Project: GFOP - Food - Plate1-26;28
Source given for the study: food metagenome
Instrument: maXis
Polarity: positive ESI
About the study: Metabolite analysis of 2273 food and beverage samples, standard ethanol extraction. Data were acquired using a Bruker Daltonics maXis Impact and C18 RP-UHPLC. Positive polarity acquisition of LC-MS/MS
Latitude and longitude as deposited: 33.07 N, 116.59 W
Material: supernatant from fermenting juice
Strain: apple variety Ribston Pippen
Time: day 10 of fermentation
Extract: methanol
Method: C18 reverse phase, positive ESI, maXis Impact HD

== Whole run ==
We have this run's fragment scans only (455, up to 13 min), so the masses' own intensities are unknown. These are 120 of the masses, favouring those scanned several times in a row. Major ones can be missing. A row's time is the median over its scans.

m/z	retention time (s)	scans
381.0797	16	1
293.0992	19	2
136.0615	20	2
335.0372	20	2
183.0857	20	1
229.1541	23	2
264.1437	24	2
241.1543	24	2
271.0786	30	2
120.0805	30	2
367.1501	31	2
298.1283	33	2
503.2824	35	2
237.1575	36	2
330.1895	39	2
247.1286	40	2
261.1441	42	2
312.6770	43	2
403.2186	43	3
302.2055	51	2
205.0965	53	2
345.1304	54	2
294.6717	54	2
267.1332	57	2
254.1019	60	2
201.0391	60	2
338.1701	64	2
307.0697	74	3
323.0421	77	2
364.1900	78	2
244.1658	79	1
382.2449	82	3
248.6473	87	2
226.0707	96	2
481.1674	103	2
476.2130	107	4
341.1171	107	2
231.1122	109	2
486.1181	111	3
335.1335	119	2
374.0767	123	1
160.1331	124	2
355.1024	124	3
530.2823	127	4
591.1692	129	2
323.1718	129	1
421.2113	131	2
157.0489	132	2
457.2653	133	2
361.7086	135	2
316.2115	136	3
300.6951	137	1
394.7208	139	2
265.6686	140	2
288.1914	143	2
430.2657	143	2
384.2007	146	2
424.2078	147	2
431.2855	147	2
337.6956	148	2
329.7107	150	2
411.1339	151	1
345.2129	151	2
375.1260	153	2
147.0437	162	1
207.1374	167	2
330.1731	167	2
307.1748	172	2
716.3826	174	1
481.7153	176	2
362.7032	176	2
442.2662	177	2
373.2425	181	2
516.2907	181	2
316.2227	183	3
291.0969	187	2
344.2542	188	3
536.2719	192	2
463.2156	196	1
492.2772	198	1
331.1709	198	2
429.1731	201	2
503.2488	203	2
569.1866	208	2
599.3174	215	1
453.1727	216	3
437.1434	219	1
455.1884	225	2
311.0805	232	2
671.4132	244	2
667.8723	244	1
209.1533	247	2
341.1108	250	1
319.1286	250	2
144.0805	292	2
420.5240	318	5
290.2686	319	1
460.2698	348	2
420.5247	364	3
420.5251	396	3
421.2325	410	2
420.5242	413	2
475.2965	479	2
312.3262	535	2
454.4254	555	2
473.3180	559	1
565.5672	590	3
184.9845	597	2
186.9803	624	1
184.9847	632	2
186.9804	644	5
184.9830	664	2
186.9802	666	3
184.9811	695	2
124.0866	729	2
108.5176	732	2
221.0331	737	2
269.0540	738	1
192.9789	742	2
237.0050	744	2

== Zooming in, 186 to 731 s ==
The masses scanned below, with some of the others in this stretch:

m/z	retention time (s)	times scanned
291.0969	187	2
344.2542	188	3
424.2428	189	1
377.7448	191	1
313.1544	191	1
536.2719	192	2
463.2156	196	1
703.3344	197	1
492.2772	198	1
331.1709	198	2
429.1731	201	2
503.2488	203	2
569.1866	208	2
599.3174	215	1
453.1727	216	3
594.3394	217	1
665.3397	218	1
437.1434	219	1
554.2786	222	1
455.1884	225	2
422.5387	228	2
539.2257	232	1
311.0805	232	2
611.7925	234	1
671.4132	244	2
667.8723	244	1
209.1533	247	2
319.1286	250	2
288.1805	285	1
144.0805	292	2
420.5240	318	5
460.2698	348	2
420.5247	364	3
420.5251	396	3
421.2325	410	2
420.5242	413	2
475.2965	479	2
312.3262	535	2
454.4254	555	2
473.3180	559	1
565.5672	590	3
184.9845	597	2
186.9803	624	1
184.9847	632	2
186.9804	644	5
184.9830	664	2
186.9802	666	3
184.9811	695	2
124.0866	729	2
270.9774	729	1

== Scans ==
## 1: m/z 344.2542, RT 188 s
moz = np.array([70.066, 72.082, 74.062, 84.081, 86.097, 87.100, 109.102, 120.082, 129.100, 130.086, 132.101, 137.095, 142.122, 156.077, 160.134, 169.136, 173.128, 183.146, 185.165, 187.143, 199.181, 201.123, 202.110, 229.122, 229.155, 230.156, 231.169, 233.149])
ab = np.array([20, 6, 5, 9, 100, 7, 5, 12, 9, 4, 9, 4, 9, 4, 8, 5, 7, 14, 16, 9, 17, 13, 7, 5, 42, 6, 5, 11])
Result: Likely formula C17H33N3O4 ([M+H]+, ion C17H34N3O4+).
Ranked candidates for C17H33N3O4 [M+H]+:
Leu-Leu-Val, CC(C)CC(N)C(=O)NC(CC(C)C)C(=O)NC(C(=O)O)C(C)C: 0.08
Ile-Leu-Val, CCC(C)C(N)C(=O)NC(CC(C)C)C(=O)NC(C(=O)O)C(C)C: 0.04
none of these: 0.88
Assigned peaks:
72.082: C4H10N+
84.081: C5H10N+
86.097: C5H12N+
109.102: C8H13+
130.086: C6H12NO2+
132.101: C6H14NO2+
142.122: C8H16NO+
156.077: C6H10N3O2+
160.134: C8H18NO2+
173.128: C8H17N2O2+
185.165: C10H21N2O+
187.143: C9H19N2O2+
201.123: C9H17N2O3+
229.155: C11H21N2O3+
231.169: C11H23N2O3+
233.149: C10H21N2O4+

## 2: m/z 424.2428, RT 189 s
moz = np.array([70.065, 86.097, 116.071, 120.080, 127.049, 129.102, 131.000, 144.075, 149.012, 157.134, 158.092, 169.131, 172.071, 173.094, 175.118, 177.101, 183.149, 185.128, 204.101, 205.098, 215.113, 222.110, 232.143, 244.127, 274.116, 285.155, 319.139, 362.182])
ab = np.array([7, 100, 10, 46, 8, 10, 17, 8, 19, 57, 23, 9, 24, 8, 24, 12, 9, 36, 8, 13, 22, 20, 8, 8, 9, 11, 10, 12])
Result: Low-mass fragments fit 172.071 C6H10N3O3+, 158.092 C6H12N3O2+, 157.134 C8H17N2O+, 127.049 C5H7N2O2+, 116.071 C5H10NO2+, 86.097 C5H12N+, 70.065 C4H8N+. Possible markers: 86.097 (leucine or isoleucine immonium).

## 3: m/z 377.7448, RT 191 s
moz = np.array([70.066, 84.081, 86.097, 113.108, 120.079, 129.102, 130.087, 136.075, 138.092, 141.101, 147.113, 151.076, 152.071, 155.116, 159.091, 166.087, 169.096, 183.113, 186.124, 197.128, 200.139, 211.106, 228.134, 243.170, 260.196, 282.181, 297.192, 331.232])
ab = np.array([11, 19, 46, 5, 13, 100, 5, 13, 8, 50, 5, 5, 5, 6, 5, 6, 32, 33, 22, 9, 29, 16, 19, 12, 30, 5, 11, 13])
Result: Low-mass fragments fit 166.087 C9H12NO2+, 147.113 C6H15N2O2+, 113.108 C6H13N2+, 86.097 C5H12N+, 84.081 C5H10N+. Possible markers: 86.097 (leucine or isoleucine immonium), 84.081 (lysine or pipecolate immonium).

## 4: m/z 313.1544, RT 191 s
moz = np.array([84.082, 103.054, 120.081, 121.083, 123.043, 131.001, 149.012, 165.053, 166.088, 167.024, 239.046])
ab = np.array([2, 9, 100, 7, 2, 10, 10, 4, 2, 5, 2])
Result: [M+H]+ of C18H20N2O3; a weak lead is Phe-Phe, NC(Cc1ccccc1)C(=O)NC(Cc1ccccc1)C(=O)O or something close to it. A better scan would help confirm this.
Assigned peaks:
103.054: C8H7+

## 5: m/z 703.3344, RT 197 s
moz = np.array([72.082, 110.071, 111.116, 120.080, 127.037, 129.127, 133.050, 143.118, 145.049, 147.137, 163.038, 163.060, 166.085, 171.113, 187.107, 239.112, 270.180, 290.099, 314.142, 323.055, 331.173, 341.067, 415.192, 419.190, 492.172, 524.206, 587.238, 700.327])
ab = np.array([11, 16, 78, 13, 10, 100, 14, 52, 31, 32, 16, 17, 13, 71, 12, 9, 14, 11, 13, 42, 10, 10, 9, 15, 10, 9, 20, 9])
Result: Low-mass fragments fit 171.113 C8H15N2O2+, 147.137 C8H19O2+, 143.118 C7H15N2O+, 129.127 C8H17O+, 111.116 C8H15+.

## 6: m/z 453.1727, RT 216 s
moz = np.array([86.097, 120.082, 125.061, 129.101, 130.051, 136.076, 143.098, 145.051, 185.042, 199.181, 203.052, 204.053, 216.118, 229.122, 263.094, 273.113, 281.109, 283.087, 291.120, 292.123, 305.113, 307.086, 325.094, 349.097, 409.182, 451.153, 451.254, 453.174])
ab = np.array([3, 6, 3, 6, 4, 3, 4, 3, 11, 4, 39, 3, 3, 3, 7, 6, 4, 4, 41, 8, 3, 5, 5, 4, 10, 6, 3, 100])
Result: Mass differences fit CO2 to 409.182, C6H10O5 to 291.120. Low-mass fragments fit 86.097 C5H12N+.

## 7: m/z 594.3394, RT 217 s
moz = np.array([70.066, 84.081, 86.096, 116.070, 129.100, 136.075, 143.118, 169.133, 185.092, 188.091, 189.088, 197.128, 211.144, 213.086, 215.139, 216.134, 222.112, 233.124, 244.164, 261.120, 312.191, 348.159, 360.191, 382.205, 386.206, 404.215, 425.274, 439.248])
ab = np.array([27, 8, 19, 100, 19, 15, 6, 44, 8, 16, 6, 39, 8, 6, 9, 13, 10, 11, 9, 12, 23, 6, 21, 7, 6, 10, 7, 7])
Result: Low-mass fragments fit 143.118 C7H15N2O+, 136.075 C8H10NO+, 116.070 C5H10NO2+, 86.096 C5H12N+, 84.081 C5H10N+. Possible markers: 86.096 (leucine or isoleucine immonium).

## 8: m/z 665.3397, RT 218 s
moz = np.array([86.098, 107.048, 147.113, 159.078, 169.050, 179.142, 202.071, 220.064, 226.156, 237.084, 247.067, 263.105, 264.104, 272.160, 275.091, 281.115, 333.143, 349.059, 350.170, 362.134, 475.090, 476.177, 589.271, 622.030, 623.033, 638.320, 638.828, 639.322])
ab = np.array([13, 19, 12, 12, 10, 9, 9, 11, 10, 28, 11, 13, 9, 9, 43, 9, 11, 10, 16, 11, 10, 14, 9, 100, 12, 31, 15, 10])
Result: Low-mass fragments fit 147.113 C6H15N2O2+.

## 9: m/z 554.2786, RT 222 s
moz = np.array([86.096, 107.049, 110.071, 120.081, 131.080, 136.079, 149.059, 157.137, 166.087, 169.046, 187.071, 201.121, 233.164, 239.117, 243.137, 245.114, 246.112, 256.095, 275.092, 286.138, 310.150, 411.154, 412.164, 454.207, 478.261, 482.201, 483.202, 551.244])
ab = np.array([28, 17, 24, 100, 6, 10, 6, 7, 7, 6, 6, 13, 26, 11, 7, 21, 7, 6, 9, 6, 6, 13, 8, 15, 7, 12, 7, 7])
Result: Low-mass fragments fit 107.049 C7H7O+, 86.096 C5H12N+. Possible markers: 86.096 (leucine or isoleucine immonium).

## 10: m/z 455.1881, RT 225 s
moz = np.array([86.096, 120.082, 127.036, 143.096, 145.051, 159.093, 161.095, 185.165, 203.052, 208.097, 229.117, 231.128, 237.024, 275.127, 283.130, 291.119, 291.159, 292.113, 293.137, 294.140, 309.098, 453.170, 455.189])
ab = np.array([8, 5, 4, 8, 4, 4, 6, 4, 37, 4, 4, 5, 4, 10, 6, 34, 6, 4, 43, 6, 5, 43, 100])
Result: Mass differences fit C6H10O5 to 293.137. Low-mass fragments fit 86.096 C5H12N+. Possible markers: 86.096 (leucine or isoleucine immonium).

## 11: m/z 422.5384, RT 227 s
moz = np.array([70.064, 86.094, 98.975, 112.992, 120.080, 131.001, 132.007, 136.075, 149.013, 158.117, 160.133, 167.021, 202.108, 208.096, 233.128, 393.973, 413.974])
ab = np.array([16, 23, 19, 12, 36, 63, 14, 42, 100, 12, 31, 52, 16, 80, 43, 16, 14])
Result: Low-mass fragments fit 160.133 C8H18NO2+, 158.117 C8H16NO2+.

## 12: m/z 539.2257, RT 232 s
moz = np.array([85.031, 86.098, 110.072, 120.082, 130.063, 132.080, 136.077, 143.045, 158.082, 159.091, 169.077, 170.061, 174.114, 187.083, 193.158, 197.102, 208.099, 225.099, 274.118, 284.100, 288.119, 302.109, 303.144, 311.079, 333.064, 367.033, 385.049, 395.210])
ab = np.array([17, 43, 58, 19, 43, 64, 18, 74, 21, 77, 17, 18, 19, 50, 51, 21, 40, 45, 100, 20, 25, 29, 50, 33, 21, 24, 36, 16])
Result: Low-mass fragments fit 159.091 C10H11N2+, 132.080 C9H10N+. Possible markers: 159.091 (tryptophan immonium).

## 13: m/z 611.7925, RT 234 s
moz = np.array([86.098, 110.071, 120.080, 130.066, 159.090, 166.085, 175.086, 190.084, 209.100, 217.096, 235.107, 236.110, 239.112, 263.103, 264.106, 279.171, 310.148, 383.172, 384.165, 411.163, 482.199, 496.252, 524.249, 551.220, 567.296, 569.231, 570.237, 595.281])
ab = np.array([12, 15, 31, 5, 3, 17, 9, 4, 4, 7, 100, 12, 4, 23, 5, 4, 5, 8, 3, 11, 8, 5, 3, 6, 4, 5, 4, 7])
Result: Low-mass fragments fit 130.066 C9H8N+, 110.071 C5H8N3+. Possible markers: 110.071 (histidine immonium).

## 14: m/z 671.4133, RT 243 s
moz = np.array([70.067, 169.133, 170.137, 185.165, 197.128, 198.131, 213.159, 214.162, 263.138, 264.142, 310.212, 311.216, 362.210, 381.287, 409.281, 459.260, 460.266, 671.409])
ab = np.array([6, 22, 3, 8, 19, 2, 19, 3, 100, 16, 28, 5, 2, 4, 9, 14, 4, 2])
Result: Likely formula C35H54N6O7 ([M+H]+, ion C35H55N6O7+).
Assigned peaks:
169.133: C9H17N2O+
185.165: C10H21N2O+
197.128: C10H17N2O2+
213.159: C11H21N2O2+
263.138: C14H19N2O3+
310.212: C16H28N3O3+
409.281: C21H37N4O4+
459.260: C24H35N4O5+
671.409: precursor

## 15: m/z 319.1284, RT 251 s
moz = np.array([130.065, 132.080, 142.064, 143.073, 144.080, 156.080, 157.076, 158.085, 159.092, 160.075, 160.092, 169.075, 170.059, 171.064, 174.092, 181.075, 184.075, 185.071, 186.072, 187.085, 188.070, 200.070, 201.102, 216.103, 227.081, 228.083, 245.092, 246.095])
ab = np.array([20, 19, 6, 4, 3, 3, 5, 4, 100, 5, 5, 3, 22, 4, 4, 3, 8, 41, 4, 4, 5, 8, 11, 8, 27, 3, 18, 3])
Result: Likely formula C16H18N2O5 ([M+H]+, ion C16H19N2O5+). Likely class: Carboxylic acids and derivatives.
Ranked candidates for C16H18N2O5 [M+H]+:
CCOC(=O)C(Cc1c[nH]c2ccccc12)NC(=O)CC(=O)O (in silico): 0.19
none of these: 0.81
Assigned peaks:
130.065: C9H8N+
132.080: C9H10N+
142.064: C10H8N+
157.076: C10H9N2+
159.092: C10H11N2+
160.075: C10H10NO+
170.059: C11H8NO+
174.092: C11H12NO+
184.075: C12H10NO+
185.071: C11H9N2O+
188.070: C11H10NO2+
200.070: C12H10NO2+
201.102: C12H13N2O+
227.081: C13H11N2O2+
245.092: C13H13N2O3+

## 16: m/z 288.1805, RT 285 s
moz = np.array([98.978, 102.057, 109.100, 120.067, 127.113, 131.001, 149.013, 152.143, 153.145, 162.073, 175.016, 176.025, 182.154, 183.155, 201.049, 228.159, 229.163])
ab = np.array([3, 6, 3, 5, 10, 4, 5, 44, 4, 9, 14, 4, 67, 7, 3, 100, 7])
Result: Formula candidates: C14H26NO5+ 0.54. The first would be C14H25NO5 as [M+H]+. If C14H26NO5+: fragment formulas: 228.159 C12H22NO3+, 182.154 C11H20NO+, 152.143 C10H18N+. Mass differences fit C2H4O2 to 228.159.

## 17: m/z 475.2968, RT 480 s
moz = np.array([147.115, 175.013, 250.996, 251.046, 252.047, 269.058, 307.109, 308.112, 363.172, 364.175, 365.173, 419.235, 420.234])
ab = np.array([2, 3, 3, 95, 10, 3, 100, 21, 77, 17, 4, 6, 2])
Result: Likely formula C28H43O4P ([M+H]+, ion C28H44O4P+). Likely class: Organic phosphoric acids and derivatives.
Assigned peaks:
251.046: C12H12O4P+
307.109: C16H20O4P+
363.172: C20H28O4P+
419.235: C24H36O4P+

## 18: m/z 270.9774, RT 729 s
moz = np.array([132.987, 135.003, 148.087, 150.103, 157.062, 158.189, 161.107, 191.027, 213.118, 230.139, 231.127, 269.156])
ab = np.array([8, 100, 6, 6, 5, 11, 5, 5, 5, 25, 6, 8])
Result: Not annotated.

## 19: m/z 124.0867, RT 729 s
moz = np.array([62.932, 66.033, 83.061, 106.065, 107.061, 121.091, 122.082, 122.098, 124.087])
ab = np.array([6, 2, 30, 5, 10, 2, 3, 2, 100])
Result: Ion formula C6H10N3+; adduct and structure open. Likely class: Diazines.
Assigned peaks:
66.033: C4H4N+
83.061: C4H7N2+
107.061: C6H7N2+

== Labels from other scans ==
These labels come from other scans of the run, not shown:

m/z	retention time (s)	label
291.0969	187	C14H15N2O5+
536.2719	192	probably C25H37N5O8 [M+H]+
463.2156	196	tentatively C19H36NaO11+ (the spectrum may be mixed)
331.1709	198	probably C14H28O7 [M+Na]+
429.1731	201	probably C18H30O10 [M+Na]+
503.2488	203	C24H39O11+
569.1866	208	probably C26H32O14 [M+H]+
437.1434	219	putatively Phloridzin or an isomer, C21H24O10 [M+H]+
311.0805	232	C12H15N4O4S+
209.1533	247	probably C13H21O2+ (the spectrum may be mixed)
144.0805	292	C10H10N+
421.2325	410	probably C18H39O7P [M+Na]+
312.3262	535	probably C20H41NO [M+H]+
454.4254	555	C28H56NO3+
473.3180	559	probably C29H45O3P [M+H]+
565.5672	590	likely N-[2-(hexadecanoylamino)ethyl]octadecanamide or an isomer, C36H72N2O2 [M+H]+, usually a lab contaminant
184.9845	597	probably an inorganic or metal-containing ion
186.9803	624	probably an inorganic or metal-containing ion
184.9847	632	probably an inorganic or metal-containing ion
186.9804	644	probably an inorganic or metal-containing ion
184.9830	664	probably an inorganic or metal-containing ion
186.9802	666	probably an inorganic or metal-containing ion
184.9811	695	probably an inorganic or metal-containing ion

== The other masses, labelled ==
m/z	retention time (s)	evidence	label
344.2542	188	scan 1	probably C17H33N3O4 [M+H]+
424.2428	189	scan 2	not assigned
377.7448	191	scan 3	not assigned
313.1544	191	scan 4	tentatively Phe-Phe or an isomer, C18H20N2O3 [M+H]+
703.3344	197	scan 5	not assigned
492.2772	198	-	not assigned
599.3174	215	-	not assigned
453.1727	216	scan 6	not assigned
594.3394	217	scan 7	not assigned
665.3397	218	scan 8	not assigned
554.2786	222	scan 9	not assigned
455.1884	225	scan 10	not assigned
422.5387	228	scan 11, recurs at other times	not assigned (perhaps background, or a peak's tail)
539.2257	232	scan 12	not assigned
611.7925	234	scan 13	not assigned
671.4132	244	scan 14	probably C35H54N6O7 [M+H]+
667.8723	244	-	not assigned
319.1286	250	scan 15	probably C16H18N2O5 [M+H]+
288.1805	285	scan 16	not assigned
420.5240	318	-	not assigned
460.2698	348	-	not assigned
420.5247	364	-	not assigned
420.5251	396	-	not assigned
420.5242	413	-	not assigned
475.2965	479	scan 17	probably C28H43O4P [M+H]+
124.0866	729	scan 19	C6H10N3+
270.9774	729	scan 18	not assigned